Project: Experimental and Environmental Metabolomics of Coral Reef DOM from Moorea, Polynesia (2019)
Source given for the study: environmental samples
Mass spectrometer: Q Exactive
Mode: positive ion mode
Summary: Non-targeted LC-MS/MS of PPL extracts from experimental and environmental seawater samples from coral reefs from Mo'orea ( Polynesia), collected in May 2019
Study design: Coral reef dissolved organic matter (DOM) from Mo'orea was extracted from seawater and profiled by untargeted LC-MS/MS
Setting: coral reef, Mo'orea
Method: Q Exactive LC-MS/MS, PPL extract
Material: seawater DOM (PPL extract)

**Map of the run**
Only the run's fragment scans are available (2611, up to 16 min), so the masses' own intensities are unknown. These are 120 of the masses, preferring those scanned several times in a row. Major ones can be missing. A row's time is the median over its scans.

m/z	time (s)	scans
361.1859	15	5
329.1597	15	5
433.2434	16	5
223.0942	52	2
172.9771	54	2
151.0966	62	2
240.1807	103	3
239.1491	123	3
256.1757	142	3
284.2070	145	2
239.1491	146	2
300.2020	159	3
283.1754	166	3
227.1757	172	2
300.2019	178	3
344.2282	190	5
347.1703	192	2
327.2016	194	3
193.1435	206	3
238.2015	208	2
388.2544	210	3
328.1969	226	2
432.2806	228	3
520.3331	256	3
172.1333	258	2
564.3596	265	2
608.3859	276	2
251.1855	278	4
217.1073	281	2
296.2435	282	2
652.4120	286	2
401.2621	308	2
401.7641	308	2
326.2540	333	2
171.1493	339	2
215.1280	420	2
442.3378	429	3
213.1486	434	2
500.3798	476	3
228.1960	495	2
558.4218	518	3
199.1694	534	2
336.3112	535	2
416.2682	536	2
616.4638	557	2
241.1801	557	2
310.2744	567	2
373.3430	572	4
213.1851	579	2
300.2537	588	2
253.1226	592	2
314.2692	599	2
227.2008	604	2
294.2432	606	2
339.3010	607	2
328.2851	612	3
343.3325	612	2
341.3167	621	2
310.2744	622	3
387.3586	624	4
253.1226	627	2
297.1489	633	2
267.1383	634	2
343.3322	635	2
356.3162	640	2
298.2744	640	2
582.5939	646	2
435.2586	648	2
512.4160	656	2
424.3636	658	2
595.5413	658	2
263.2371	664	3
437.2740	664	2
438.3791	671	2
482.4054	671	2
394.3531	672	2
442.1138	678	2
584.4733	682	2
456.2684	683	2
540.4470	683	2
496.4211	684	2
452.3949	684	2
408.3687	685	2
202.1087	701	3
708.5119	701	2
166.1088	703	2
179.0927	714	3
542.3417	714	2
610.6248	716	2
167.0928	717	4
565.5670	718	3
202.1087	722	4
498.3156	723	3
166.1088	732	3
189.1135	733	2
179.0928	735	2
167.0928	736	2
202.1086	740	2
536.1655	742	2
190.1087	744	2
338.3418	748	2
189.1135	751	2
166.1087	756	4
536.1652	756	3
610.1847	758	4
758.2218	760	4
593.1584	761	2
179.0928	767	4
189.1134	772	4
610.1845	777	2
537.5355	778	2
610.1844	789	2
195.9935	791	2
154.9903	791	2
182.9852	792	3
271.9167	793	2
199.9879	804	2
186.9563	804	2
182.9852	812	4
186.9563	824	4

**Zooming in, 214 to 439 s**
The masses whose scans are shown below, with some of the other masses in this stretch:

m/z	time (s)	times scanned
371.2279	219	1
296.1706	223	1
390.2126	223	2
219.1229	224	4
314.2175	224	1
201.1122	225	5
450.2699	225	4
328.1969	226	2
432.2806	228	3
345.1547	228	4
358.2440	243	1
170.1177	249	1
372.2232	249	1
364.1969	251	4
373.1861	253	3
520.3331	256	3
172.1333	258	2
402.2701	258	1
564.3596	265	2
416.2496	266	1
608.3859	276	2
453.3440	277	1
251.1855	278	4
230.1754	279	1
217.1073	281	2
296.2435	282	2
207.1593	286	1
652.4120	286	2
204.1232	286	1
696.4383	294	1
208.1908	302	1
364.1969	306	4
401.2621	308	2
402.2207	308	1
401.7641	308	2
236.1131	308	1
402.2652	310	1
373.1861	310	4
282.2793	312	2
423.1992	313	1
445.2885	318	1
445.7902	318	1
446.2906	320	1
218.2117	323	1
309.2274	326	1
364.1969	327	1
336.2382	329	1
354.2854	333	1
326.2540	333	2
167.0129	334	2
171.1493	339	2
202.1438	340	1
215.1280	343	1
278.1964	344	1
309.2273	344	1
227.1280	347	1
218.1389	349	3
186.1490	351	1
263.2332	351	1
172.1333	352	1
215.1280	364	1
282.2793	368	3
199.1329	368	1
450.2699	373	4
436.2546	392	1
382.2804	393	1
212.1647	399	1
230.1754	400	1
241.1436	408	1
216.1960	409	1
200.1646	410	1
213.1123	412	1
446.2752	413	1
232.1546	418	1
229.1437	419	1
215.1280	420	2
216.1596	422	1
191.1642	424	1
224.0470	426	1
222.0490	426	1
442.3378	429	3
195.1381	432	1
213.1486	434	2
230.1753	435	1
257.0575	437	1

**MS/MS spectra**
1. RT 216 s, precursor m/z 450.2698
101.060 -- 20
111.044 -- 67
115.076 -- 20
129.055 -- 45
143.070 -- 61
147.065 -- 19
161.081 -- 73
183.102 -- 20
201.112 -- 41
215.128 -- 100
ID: C21H40NO9+; most likely C21H36O9 as [M+NH4]+. No structure assigned.
Peak formulas, by exact mass:
215.128 C11H19O4+
201.112 C10H17O4+
183.102 C10H15O3+
161.081 C7H13O4+
147.065 C6H11O4+
143.070 C7H11O3+
129.055 C6H9O3+
115.076 C6H11O2+
111.044 C6H7O2+
101.060 C5H9O2+

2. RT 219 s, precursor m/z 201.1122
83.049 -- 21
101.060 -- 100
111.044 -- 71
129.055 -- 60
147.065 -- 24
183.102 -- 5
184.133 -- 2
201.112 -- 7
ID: Ion formula C10H17O4+; adduct and structure open. Possibly formed in the source.
Peak formulas, by exact mass:
201.112 C10H17O4+ (precursor)
183.102 C10H15O3+ (H2O lost)
147.065 C6H11O4+ (C4H6 lost)
129.055 C6H9O3+ (C4H8O lost)
111.044 C6H7O2+ (C4H10O2 lost)
101.060 C5H9O2+ (C5H8O2 lost)
83.049 C5H7O+ (C5H10O3 lost)

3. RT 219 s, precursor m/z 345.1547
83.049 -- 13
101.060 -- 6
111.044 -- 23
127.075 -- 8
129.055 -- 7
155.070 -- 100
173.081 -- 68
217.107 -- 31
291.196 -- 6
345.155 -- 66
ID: Ion formula C16H25O8+; adduct and structure open. Possibly formed in the source.
Peak formulas, by exact mass:
345.155 C16H25O8+ (precursor)
217.107 C10H17O5+ (C6H8O3 lost)
173.081 C8H13O4+ (C8H12O4 lost)
155.070 C8H11O3+ (C8H14O5 lost)
129.055 C6H9O3+
127.075 C7H11O2+
111.044 C6H7O2+
101.060 C5H9O2+
83.049 C5H7O+

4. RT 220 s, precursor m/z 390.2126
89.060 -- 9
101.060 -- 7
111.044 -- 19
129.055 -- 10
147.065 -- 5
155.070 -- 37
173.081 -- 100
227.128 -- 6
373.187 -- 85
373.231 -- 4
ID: C18H32NO8+; most likely C18H28O8 as [M+NH4]+. No structure assigned.
Peak formulas, by exact mass:
373.187 C18H29O8+ (NH3 lost)
227.128 C12H19O4+ (C6H13NO4 lost)
173.081 C8H13O4+
155.070 C8H11O3+
147.065 C6H11O4+
129.055 C6H9O3+
111.044 C6H7O2+
101.060 C5H9O2+
89.060 C4H9O2+

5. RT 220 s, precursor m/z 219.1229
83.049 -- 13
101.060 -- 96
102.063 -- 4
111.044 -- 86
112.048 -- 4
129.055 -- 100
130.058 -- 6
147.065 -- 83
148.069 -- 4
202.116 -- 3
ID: C10H19O5+; most likely C10H18O5 as [M+H]+. No structure assigned.
Chance of each structure for C10H18O5 [M+H]+:
6-(2-hydroxybutoxy)-6-oxohexanoic acid, CCC(O)COC(=O)CCCCC(=O)O 7%
6-(3-hydroxybutoxy)-6-oxohexanoic acid, CC(O)CCOC(=O)CCCCC(=O)O 6%
AA-BD linear, O=C(O)CCCCC(=O)OCCCCO 5%
other 82%
Peak formulas, by exact mass:
147.065 C6H11O4+ (C4H8O lost)
129.055 C6H9O3+ (C4H10O2 lost)
111.044 C6H7O2+
101.060 C5H9O2+ (C5H10O3 lost)
83.049 C5H7O+ (C5H12O4 lost)

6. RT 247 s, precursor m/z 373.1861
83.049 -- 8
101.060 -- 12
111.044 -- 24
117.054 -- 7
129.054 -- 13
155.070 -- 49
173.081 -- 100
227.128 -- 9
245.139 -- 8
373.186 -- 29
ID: C18H29O8+; most likely C18H28O8 as [M+H]+. No structure assigned.
Chance of each structure for C18H28O8 [M+H]+:
O=C1CCCCC(=O)OCCOC(=O)CCCCC(=O)OCCCCO1 (in silico) 12%
O=C1CCCCC(=O)OCCCCOC(=O)CCC(=O)OCCCCO1 (in silico) 3%
other 85%
Peak formulas, by exact mass:
373.186 C18H29O8+ (precursor)
245.139 C12H21O5+ (C6H8O3 lost)
227.128 C12H19O4+ (C6H10O4 lost)
173.081 C8H13O4+
155.070 C8H11O3+
129.054 C6H9O3+
117.054 C5H9O3+
111.044 C6H7O2+
101.060 C5H9O2+
83.049 C5H7O+

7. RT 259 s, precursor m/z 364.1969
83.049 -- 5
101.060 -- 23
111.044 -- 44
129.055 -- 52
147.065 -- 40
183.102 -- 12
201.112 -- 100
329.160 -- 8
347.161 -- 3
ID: [M+NH4]+ of C16H26O8; a weak lead is 6-[4-(5-carboxypentanoyloxy)butoxy]-6-oxohexanoic acid, O=C(O)CCCCC(=O)OCCCCOC(=O)CCCCC(=O)O or something close to it. Likely class: Carboxylic acids and derivatives.
Chance of each structure for C16H26O8 [M+NH4]+:
6-[4-(5-carboxypentanoyloxy)butoxy]-6-oxohexanoic acid, O=C(O)CCCCC(=O)OCCCCOC(=O)CCCCC(=O)O 41%
6-[3-(5-carboxypentanoyloxy)butoxy]-6-oxohexanoic acid, CC(CCOC(=O)CCCCC(=O)O)OC(=O)CCCCC(=O)O 15%
other 44%
Peak formulas, by exact mass:
329.160 C16H25O7+ (H2O + NH3 lost)
201.112 C10H17O4+ (C6H13NO4 lost)
183.102 C10H15O3+ (C6H15NO5 lost)
147.065 C6H11O4+
129.055 C6H9O3+
111.044 C6H7O2+
101.060 C5H9O2+
83.049 C5H7O+

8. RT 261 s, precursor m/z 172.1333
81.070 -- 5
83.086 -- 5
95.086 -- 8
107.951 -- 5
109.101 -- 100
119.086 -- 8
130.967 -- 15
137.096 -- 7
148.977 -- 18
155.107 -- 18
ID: C9H18NO2+; most likely C9H14O2 as [M+NH4]+. No structure assigned.
Peak formulas, by exact mass:
155.107 C9H15O2+ (NH3 lost)
137.096 C9H13O+ (H2O + NH3 lost)
119.086 C9H11+ (2 H2O + NH3 lost)
109.101 C8H13+ (CH5NO2 lost)
95.086 C7H11+ (C2H7NO2 lost)
83.086 C6H11+ (C3H7NO2 lost)
81.070 C6H9+ (C3H9NO2 lost)

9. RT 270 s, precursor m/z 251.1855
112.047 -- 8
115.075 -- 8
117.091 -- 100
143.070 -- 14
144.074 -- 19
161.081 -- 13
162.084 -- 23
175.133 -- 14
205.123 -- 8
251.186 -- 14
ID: Best ion formula, uncertain: C12H27O5+.
Peak formulas, by exact mass:
251.186 C12H27O5+ (precursor)
175.133 C9H19O3+ (C3H8O2 lost)
117.091 C6H13O2+ (C6H14O3 lost)
115.075 C6H11O2+

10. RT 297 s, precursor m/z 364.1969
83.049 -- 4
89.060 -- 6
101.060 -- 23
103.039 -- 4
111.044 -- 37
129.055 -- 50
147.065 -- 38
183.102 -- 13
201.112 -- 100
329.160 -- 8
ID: [M+NH4]+ of C16H26O8; a weak lead is 6-[4-(5-carboxypentanoyloxy)butoxy]-6-oxohexanoic acid, O=C(O)CCCCC(=O)OCCCCOC(=O)CCCCC(=O)O or something close to it. Likely class: Carboxylic acids and derivatives.
Chance of each structure for C16H26O8 [M+NH4]+:
6-[4-(5-carboxypentanoyloxy)butoxy]-6-oxohexanoic acid, O=C(O)CCCCC(=O)OCCCCOC(=O)CCCCC(=O)O 41%
6-[3-(5-carboxypentanoyloxy)butoxy]-6-oxohexanoic acid, CC(CCOC(=O)CCCCC(=O)O)OC(=O)CCCCC(=O)O 15%
other 44%
Peak formulas, by exact mass:
329.160 C16H25O7+ (H2O + NH3 lost)
201.112 C10H17O4+ (C6H13NO4 lost)
183.102 C10H15O3+ (C6H15NO5 lost)
147.065 C6H11O4+
129.055 C6H9O3+
111.044 C6H7O2+
101.060 C5H9O2+
89.060 C4H9O2+

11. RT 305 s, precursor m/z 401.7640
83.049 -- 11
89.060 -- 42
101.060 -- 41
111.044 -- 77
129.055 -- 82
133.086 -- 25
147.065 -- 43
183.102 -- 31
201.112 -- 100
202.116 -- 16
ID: Fragments with one fitting formula: 147.065 C6H11O4+, 133.086 C6H13O3+, 129.055 C6H9O3+, 111.044 C6H7O2+, 101.060 C5H9O2+, 89.060 C4H9O2+, 83.049 C5H7O+. Commonly read as 133.086 (polyethylene glycol unit), 89.060 (polyethylene glycol unit), though other structures fit.

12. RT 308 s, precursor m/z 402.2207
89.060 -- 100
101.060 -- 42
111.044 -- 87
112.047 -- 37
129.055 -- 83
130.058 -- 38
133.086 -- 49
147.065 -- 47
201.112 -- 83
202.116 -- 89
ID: Likely (AA-BD)2 cylic, O=C1CCCCC(=O)OCCCCOC(=O)CCCCC(=O)OCCCCO1 (C20H32O8, [M+H]+). Likely class: Carboxylic acids and derivatives. The selected precursor is its M+1 isotope peak.

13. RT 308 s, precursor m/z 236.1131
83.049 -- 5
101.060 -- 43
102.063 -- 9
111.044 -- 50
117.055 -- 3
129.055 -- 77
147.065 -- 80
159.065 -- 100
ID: C9H18NO6+; most likely C9H14O6 as [M+NH4]+. No structure assigned.
Chance of each structure for C9H14O6 [M+NH4]+:
triacetin, CC(=O)OCC(COC(C)=O)OC(C)=O 23%
1,1-diacetyloxypropan-2-yl acetate, CC(=O)OC(C)C(OC(C)=O)OC(C)=O 9%
6-(acetyloxymethoxy)-6-oxohexanoic acid, CC(=O)OCOC(=O)CCCCC(=O)O 9%
3,3-diacetyloxypropyl acetate, CC(=O)OCCC(OC(C)=O)OC(C)=O 5%
other 54%
Peak formulas, by exact mass:
159.065 C7H11O4+ (C2H7NO2 lost)
147.065 C6H11O4+ (C3H7NO2 lost)
129.055 C6H9O3+ (C3H9NO3 lost)
111.044 C6H7O2+
101.060 C5H9O2+ (C4H9NO4 lost)
83.049 C5H7O+ (C4H11NO5 lost)

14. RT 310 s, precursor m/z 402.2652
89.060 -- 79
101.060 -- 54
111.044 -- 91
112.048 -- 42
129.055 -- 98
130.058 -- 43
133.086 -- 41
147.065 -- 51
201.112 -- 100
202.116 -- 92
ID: Fragments with one fitting formula: 147.065 C6H11O4+, 133.086 C6H13O3+, 129.055 C6H9O3+, 111.044 C6H7O2+, 101.060 C5H9O2+, 89.060 C4H9O2+. Commonly read as 133.086 (polyethylene glycol unit), 89.060 (polyethylene glycol unit), though other structures fit.

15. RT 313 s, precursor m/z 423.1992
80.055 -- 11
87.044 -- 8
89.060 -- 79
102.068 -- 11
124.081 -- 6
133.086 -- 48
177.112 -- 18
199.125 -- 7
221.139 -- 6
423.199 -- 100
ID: C20H32NaO8+; most likely C20H32O8 as [M+Na]+. No structure assigned. Another ion of the same compound would help confirm this.
Peak formulas, by exact mass:
423.199 C20H32NaO8+ (precursor)
221.139 C10H21O5+
177.112 C8H17O4+
133.086 C6H13O3+
89.060 C4H9O2+
87.044 C4H7O2+

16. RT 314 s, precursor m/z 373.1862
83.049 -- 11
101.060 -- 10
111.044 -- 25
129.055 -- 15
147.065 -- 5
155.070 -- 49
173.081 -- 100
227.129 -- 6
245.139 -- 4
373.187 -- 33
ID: C18H29O8+; most likely C18H28O8 as [M+H]+. No structure assigned.
Chance of each structure for C18H28O8 [M+H]+:
O=C1CCCCC(=O)OCCOC(=O)CCCCC(=O)OCCCCO1 (in silico) 12%
O=C1CCCCC(=O)OCCCCOC(=O)CCC(=O)OCCCCO1 (in silico) 3%
other 85%
Peak formulas, by exact mass:
373.187 C18H29O8+ (precursor)
245.139 C12H21O5+ (C6H8O3 lost)
227.129 C12H19O4+ (C6H10O4 lost)
173.081 C8H13O4+
155.070 C8H11O3+
147.065 C6H11O4+
129.055 C6H9O3+
111.044 C6H7O2+
101.060 C5H9O2+
83.049 C5H7O+

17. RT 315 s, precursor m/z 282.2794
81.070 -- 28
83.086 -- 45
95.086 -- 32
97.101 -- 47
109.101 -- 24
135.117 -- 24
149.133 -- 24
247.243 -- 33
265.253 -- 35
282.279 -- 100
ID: A weak lead: FA 18:1 amide, C18H35NO, [M+H]+.
Peak formulas, by exact mass:
282.279 C18H36NO+ (precursor)
265.253 C18H33O+ (NH3 lost)
247.243 C18H31+ (H2O + NH3 lost)
149.133 C11H17+
135.117 C10H15+
109.101 C8H13+ (C10H23NO lost)
97.101 C7H13+ (C11H23NO lost)
95.086 C7H11+ (C11H25NO lost)
83.086 C6H11+ (C12H25NO lost)
81.070 C6H9+

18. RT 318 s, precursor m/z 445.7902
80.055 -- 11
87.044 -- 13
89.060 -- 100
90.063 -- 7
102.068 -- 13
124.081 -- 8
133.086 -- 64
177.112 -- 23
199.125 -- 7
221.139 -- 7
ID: Fragments with one fitting formula: 133.086 C6H13O3+, 89.060 C4H9O2+, 87.044 C4H7O2+. Commonly read as 133.086 (polyethylene glycol unit), 89.060 (polyethylene glycol unit), though other structures fit.

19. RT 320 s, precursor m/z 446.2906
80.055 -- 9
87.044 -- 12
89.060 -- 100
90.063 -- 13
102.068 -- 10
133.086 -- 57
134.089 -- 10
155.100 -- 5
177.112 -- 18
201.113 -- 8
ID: Fragments with one fitting formula: 133.086 C6H13O3+, 89.060 C4H9O2+, 87.044 C4H7O2+. Commonly read as 133.086 (polyethylene glycol unit), 89.060 (polyethylene glycol unit), though other structures fit.

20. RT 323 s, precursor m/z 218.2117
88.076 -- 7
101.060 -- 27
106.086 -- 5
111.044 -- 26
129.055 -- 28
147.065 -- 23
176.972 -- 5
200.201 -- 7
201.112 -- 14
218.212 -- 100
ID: Best ion formula, uncertain: C12H28NO2+.

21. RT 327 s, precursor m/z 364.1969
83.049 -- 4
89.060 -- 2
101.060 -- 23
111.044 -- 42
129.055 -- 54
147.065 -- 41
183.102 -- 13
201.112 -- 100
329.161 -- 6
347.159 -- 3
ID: [M+NH4]+ of C16H26O8; a weak lead is 6-[4-(5-carboxypentanoyloxy)butoxy]-6-oxohexanoic acid, O=C(O)CCCCC(=O)OCCCCOC(=O)CCCCC(=O)O or something close to it. Likely class: Carboxylic acids and derivatives.
Chance of each structure for C16H26O8 [M+NH4]+:
6-[4-(5-carboxypentanoyloxy)butoxy]-6-oxohexanoic acid, O=C(O)CCCCC(=O)OCCCCOC(=O)CCCCC(=O)O 41%
6-[3-(5-carboxypentanoyloxy)butoxy]-6-oxohexanoic acid, CC(CCOC(=O)CCCCC(=O)O)OC(=O)CCCCC(=O)O 15%
other 44%
Peak formulas, by exact mass:
201.112 C10H17O4+ (C6H13NO4 lost)
183.102 C10H15O3+ (C6H15NO5 lost)
147.065 C6H11O4+
129.055 C6H9O3+
111.044 C6H7O2+
101.060 C5H9O2+
83.049 C5H7O+

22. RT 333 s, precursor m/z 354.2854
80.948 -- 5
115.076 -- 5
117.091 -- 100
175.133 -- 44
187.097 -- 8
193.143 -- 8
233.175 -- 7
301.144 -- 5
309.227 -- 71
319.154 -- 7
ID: C17H40NO6+; most likely C17H36O6 as [M+NH4]+. No structure assigned. Likely class: Organooxygen compounds.
Chance of each structure for C17H36O6 [M+NH4]+:
CCOCC(C)OCC(C)OCC(C)OCC(C)OCC(C)O 43%
CCOC(C)COC(C)COC(C)COC(C)COC(C)CO 11%
CCOCCCOCCCOCCCOCCCOCCCO (in silico) 3%
other 43%
Peak formulas, by exact mass:
309.227 C15H33O6+ (C2H7N lost)
193.143 C9H21O4+ (C8H19NO2 lost)
187.097 C9H15O4+
175.133 C9H19O3+
117.091 C6H13O2+
115.076 C6H11O2+

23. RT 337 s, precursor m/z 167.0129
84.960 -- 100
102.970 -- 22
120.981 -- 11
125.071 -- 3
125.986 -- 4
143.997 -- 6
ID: Likely inorganic or metal-containing ion.

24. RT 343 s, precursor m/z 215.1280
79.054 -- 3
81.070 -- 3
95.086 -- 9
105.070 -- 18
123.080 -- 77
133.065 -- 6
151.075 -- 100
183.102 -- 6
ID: Ion formula C11H19O4+; adduct and structure open. Likely class: Fatty Acyls.
Peak formulas, by exact mass:
183.102 C10H15O3+ (CH4O lost)
151.075 C9H11O2+
133.065 C9H9O+
123.080 C8H11O+ (C3H8O3 lost)
105.070 C8H9+
95.086 C7H11+ (C4H8O4 lost)

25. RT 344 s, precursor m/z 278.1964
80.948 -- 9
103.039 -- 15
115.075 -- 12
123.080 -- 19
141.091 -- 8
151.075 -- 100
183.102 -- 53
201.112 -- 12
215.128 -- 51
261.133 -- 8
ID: C13H28NO5+; most likely C13H24O5 as [M+NH4]+. No structure assigned.
Peak formulas, by exact mass:
215.128 C11H19O4+
201.112 C10H17O4+
183.102 C10H15O3+
151.075 C9H11O2+
141.091 C8H13O2+
123.080 C8H11O+
115.075 C6H11O2+ (C7H17NO3 lost)
103.039 C4H7O3+ (C9H21NO2 lost)

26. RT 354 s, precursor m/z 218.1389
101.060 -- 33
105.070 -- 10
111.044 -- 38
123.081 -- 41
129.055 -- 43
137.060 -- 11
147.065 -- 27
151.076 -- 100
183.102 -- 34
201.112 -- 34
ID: Ion formula C10H20NO4+; adduct and structure open. A better scan would help confirm this.
Peak formulas, by exact mass:
201.112 C10H17O4+ (NH3 lost)
183.102 C10H15O3+ (H2O + NH3 lost)
151.076 C9H11O2+
147.065 C6H11O4+ (C4H9N lost)
137.060 C8H9O2+
129.055 C6H9O3+ (C4H11NO lost)
123.081 C8H11O+
111.044 C6H7O2+
105.070 C8H9+
101.060 C5H9O2+ (C5H11NO2 lost)

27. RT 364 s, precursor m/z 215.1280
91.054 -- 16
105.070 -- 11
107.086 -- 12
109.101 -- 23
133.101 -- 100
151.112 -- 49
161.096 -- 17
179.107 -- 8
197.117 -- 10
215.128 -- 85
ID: C11H18O4, [M+H]+: 2-Undecenedioic acid or an isomer (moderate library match). O=C(O)C=CCCCCCCCC(=O)O. Class: Lipids and lipid-like molecules > Fatty Acyls.
Peak formulas, by exact mass:
215.128 C11H19O4+ (precursor)
151.112 C10H15O+ (CH2O2 + H2O lost)
133.101 C10H13+
109.101 C8H13+ (C3H6O4 lost)
107.086 C8H11+ (C3H8O4 lost)
105.070 C8H9+
91.054 C7H7+

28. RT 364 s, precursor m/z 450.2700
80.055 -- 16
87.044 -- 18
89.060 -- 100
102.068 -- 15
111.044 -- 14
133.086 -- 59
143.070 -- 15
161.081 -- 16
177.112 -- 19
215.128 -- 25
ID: C21H40NO9+; most likely C21H36O9 as [M+NH4]+. No structure assigned. A better scan would help confirm this.
Peak formulas, by exact mass:
215.128 C11H19O4+
177.112 C8H17O4+
161.081 C7H13O4+
143.070 C7H11O3+
133.086 C6H13O3+
111.044 C6H7O2+
89.060 C4H9O2+
87.044 C4H7O2+

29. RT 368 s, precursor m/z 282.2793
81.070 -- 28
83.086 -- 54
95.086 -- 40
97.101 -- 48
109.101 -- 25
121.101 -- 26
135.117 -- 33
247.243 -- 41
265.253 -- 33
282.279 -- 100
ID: A weak lead: FA 18:1 amide, C18H35NO, [M+H]+.
Peak formulas, by exact mass:
282.279 C18H36NO+ (precursor)
265.253 C18H33O+ (NH3 lost)
247.243 C18H31+ (H2O + NH3 lost)
135.117 C10H15+
121.101 C9H13+
109.101 C8H13+ (C10H23NO lost)
97.101 C7H13+ (C11H23NO lost)
95.086 C7H11+ (C11H25NO lost)
83.086 C6H11+ (C12H25NO lost)
81.070 C6H9+

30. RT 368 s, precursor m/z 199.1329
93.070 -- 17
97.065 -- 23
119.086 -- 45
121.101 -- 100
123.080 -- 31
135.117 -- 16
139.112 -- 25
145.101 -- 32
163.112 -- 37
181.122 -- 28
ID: C11H19O3+; most likely C11H18O3 as [M+H]+. No structure assigned.
Peak formulas, by exact mass:
181.122 C11H17O2+ (H2O lost)
163.112 C11H15O+ (2 H2O lost)
145.101 C11H13+ (3 H2O lost)
139.112 C9H15O+ (C2H4O2 lost)
135.117 C10H15+ (CH2O2 + H2O lost)
123.080 C8H11O+ (C3H8O2 lost)
121.101 C9H13+ (C2H6O3 lost)
119.086 C9H11+
97.065 C6H9O+ (C5H10O2 lost)
93.070 C7H9+ (C4H10O3 lost)

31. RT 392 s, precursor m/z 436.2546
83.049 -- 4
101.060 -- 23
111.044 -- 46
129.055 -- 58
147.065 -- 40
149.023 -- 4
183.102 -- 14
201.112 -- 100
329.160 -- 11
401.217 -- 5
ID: Tentatively (AA-BD)2 linear, O=C(O)CCCCC(=O)OCCCCOC(=O)CCCCC(=O)OCCCCO (C20H34O9, [M+NH4]+). Likely class: Hydroxy acids and derivatives.
Chance of each structure for C20H34O9 [M+NH4]+:
(AA-BD)2 linear, O=C(O)CCCCC(=O)OCCCCOC(=O)CCCCC(=O)OCCCCO 63%
other 37%
Peak formulas, by exact mass:
401.217 C20H33O8+ (H2O + NH3 lost)
201.112 C10H17O4+
183.102 C10H15O3+
149.023 C8H5O3+
147.065 C6H11O4+
129.055 C6H9O3+
111.044 C6H7O2+
101.060 C5H9O2+

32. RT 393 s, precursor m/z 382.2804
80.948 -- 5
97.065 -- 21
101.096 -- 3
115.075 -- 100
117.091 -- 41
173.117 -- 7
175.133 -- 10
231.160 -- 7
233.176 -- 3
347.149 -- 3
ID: C18H40NO7+; most likely C18H36O7 as [M+NH4]+. No structure assigned. Likely class: Organooxygen compounds.
Chance of each structure for C18H36O7 [M+NH4]+:
CC(O)COC(C)COC(C)COC(C)COC(C)COCC1CO1 (in silico) 7%
CC(O)COC(C)COCC(C)OCC(C)OCC1COC(C)(C)O1 4%
CC(=O)COCC(C)OCC(C)OCC(C)OCC(C)OCC(C)O (in silico) 3%
other 86%
Peak formulas, by exact mass:
175.133 C9H19O3+
173.117 C9H17O3+
117.091 C6H13O2+
115.075 C6H11O2+
97.065 C6H9O+

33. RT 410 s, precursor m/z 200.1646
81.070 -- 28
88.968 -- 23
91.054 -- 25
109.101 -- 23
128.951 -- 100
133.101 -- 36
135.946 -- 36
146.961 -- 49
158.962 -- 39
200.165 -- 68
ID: Best ion formula, uncertain: C11H22NO2+. Much of the strong signal is not assigned to this ion.

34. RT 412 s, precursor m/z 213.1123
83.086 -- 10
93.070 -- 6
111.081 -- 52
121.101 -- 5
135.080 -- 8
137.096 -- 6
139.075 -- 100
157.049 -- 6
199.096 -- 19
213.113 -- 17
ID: Ion formula C11H17O4+; adduct and structure open.
Peak formulas, by exact mass:
213.113 C11H17O4+ (precursor)
199.096 C10H15O4+ (CH2 lost)
157.049 C7H9O4+ (C4H8 lost)
139.075 C8H11O2+ (C3H6O2 lost)
137.096 C9H13O+ (C2H4O3 lost)
135.080 C9H11O+ (C2H6O3 lost)
121.101 C9H13+ (C2H4O4 lost)
111.081 C7H11O+ (C4H6O3 lost)
93.070 C7H9+ (C4H8O4 lost)
83.086 C6H11+ (C5H6O4 lost)

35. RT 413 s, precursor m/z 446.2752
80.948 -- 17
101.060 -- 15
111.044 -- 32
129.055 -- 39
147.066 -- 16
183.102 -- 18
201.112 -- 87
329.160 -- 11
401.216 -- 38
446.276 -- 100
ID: Best ion formula, uncertain: C22H40NO8+.
Peak formulas, by exact mass:
446.276 C22H40NO8+ (precursor)
401.216 C20H33O8+ (C2H7N lost)
329.160 C16H25O7+ (C6H15NO lost)
201.112 C10H17O4+
183.102 C10H15O3+
147.066 C6H11O4+
129.055 C6H9O3+
111.044 C6H7O2+
101.060 C5H9O2+

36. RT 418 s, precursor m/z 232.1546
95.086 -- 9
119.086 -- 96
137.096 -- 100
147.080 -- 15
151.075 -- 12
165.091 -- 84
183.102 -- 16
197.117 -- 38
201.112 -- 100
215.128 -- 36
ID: Ion formula C11H22NO4+; adduct and structure open.
Peak formulas, by exact mass:
215.128 C11H19O4+ (NH3 lost)
201.112 C10H17O4+ (CH5N lost)
197.117 C11H17O3+ (H2O + NH3 lost)
183.102 C10H15O3+
165.091 C10H13O2+
151.075 C9H11O2+
147.080 C10H11O+
137.096 C9H13O+
119.086 C9H11+
95.086 C7H11+ (C4H11NO4 lost)

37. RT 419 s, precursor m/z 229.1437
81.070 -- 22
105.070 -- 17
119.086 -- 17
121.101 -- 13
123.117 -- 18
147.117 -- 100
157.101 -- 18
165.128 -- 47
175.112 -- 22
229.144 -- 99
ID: [M+H]+ of C12H20O4. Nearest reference: FA 12:2;O2; the fit is partial. Only the carbons, unsaturation and extra oxygens of the chain are known. Compound class: fatty acid.
Peak formulas, by exact mass:
229.144 C12H21O4+ (precursor)
175.112 C12H15O+ (3 H2O lost)
165.128 C11H17O+ (CH2O2 + H2O lost)
157.101 C12H13+
147.117 C11H15+
123.117 C9H15+ (C3H6O4 lost)
121.101 C9H13+ (C3H8O4 lost)
119.086 C9H11+
105.070 C8H9+
81.070 C6H9+ (C6H12O4 lost)

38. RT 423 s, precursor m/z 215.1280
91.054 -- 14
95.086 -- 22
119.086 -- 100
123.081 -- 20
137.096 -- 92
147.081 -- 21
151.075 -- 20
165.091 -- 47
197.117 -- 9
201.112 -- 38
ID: Ion formula C11H19O4+; adduct and structure open.
Peak formulas, by exact mass:
201.112 C10H17O4+ (CH2 lost)
197.117 C11H17O3+ (H2O lost)
165.091 C10H13O2+
151.075 C9H11O2+
147.081 C10H11O+
137.096 C9H13O+ (C2H6O3 lost)
123.081 C8H11O+ (C3H8O3 lost)
119.086 C9H11+
95.086 C7H11+ (C4H8O4 lost)
91.054 C7H7+

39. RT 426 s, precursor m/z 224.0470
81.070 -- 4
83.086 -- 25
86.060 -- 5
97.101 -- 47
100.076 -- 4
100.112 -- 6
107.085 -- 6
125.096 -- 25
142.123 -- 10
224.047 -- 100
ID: Fragments with one fitting formula: 107.085 C8H11+, 86.060 C4H8NO+, 81.070 C6H9+.

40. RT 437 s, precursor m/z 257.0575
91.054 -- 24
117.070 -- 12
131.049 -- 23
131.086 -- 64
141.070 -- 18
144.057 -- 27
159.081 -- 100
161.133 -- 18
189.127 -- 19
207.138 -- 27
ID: Best ion formula, uncertain: C11H14O5P+.
Peak formulas, by exact mass:
159.081 C11H11O+ (H3PO4 lost)
144.057 C10H8O+•
141.070 C11H9+
131.086 C10H11+ (CH3O5P lost)
131.049 C9H7O+ (C2H7O4P lost)
117.070 C9H9+ (C2H5O5P lost)
91.054 C7H7+ (C4H7O5P lost)

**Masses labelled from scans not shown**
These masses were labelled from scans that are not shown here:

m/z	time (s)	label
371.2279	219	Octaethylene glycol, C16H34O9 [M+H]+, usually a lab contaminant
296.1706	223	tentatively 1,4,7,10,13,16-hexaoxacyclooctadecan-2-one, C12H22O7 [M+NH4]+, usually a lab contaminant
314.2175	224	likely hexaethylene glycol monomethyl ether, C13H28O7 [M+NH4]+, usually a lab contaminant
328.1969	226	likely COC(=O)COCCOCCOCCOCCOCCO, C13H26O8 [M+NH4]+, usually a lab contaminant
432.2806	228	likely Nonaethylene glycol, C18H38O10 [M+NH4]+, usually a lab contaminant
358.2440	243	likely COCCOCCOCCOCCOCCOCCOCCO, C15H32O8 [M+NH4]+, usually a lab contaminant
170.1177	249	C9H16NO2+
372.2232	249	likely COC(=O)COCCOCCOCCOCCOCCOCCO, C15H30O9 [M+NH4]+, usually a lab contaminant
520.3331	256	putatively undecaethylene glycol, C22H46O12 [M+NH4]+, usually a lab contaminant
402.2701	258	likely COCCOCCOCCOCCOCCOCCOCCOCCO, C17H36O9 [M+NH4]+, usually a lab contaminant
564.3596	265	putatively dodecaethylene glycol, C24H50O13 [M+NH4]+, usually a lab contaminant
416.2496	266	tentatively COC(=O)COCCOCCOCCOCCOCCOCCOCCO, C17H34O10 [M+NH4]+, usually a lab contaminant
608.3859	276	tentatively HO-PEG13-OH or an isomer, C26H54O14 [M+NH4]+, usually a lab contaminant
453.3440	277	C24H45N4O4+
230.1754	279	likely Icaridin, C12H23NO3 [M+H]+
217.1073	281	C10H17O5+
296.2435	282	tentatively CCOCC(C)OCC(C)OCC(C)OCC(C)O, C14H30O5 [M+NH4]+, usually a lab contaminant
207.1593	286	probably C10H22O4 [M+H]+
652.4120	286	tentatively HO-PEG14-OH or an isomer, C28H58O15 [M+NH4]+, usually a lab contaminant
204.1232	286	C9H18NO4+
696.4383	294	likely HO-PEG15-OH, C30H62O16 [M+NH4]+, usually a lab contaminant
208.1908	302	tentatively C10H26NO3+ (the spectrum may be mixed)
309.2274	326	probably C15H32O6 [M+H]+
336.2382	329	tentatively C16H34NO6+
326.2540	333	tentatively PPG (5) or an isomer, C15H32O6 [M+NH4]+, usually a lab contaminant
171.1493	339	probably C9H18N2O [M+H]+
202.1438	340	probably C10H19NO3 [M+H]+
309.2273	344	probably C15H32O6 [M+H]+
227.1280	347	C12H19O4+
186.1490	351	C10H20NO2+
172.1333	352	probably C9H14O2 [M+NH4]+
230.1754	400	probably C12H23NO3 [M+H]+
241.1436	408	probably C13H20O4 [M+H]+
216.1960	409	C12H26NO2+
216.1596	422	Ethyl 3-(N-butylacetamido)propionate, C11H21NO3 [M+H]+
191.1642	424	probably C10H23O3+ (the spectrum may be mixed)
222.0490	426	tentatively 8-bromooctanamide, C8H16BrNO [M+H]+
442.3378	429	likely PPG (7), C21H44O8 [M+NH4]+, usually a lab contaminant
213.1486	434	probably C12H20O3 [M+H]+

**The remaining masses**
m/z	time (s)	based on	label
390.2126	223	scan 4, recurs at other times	probably C18H28O8 [M+NH4]+ (perhaps background, or a peak's tail)
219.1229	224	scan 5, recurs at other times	probably C10H18O5 [M+H]+ (perhaps background, or a peak's tail)
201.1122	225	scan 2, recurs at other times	C10H17O4+ (perhaps background, or a peak's tail)
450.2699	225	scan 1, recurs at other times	probably C21H36O9 [M+NH4]+ (perhaps background, or a peak's tail)
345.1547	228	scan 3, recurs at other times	C16H25O8+ (perhaps background, or a peak's tail)
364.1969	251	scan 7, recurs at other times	tentatively 6-[4-(5-carboxypentanoyloxy)butoxy]-6-oxohexanoic acid or an isomer, C16H26O8 [M+NH4]+, usually a lab contaminant (perhaps background, or a peak's tail)
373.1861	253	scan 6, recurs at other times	probably C18H28O8 [M+H]+ (perhaps background, or a peak's tail)
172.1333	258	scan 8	probably C9H14O2 [M+NH4]+
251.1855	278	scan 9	tentatively C12H27O5+
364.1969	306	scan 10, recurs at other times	tentatively 6-[4-(5-carboxypentanoyloxy)butoxy]-6-oxohexanoic acid or an isomer, C16H26O8 [M+NH4]+, usually a lab contaminant (perhaps background, or a peak's tail)
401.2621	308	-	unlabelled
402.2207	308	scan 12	perhaps an isotope peak of C20H33O8+
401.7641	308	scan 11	unlabelled
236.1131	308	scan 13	probably C9H14O6 [M+NH4]+
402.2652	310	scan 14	unlabelled
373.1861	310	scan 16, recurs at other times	probably C18H28O8 [M+H]+ (perhaps background, or a peak's tail)
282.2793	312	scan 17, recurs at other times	tentatively FA 18:1 amide, C18H35NO [M+H]+, usually a lab contaminant (perhaps background, or a peak's tail)
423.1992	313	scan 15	probably C20H32O8 [M+Na]+
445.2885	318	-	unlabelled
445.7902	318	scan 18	unlabelled
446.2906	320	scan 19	unlabelled
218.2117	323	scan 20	tentatively C12H28NO2+
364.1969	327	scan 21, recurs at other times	tentatively 6-[4-(5-carboxypentanoyloxy)butoxy]-6-oxohexanoic acid or an isomer, C16H26O8 [M+NH4]+, usually a lab contaminant (perhaps background, or a peak's tail)
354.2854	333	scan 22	probably C17H36O6 [M+NH4]+
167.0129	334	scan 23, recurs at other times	probably an inorganic or metal-containing ion (perhaps background, or a peak's tail)
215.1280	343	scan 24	C11H19O4+
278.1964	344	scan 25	probably C13H24O5 [M+NH4]+
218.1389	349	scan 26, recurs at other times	probably C10H20NO4+ (perhaps background, or a peak's tail)
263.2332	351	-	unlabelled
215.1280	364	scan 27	tentatively 2-Undecenedioic acid or an isomer, C11H18O4 [M+H]+
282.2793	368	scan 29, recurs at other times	tentatively FA 18:1 amide, C18H35NO [M+H]+, usually a lab contaminant (perhaps background, or a peak's tail)
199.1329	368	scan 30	probably C11H18O3 [M+H]+
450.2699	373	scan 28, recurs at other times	probably C21H36O9 [M+NH4]+ (perhaps background, or a peak's tail)
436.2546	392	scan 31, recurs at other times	tentatively (AA-BD)2 linear, C20H34O9 [M+NH4]+, usually a lab contaminant (perhaps background, or a peak's tail)
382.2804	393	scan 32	probably C18H36O7 [M+NH4]+
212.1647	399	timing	probably [M+H-H2O]+ of the molecule that gives 230.1754 (C12H23NO3)
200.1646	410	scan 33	tentatively C11H22NO2+ (the spectrum may be mixed)
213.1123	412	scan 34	C11H17O4+
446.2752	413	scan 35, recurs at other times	tentatively C22H40NO8+ (perhaps background, or a peak's tail)
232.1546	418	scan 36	C11H22NO4+
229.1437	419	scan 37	tentatively FA 12:2;O2 or an isomer, C12H20O4 [M+H]+
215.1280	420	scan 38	C11H19O4+
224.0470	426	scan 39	unlabelled
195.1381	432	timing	probably [M+H-H2O]+ of the molecule that gives 213.1486 (C12H20O3)
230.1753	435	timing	probably [M+NH4]+ of the molecule that gives 213.1486 (C12H20O3)
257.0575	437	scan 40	tentatively C11H14O5P+

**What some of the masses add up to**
- At 400 s, 2 masses probably come from one molecule, C12H23NO3: 230.1754 [M+H]+ and 212.1647 [M+H-H2O]+.
- At 434 s, 3 masses probably come from one molecule, C12H20O3: 213.1486 [M+H]+, 230.1753 [M+NH4]+ and 195.1381 [M+H-H2O]+.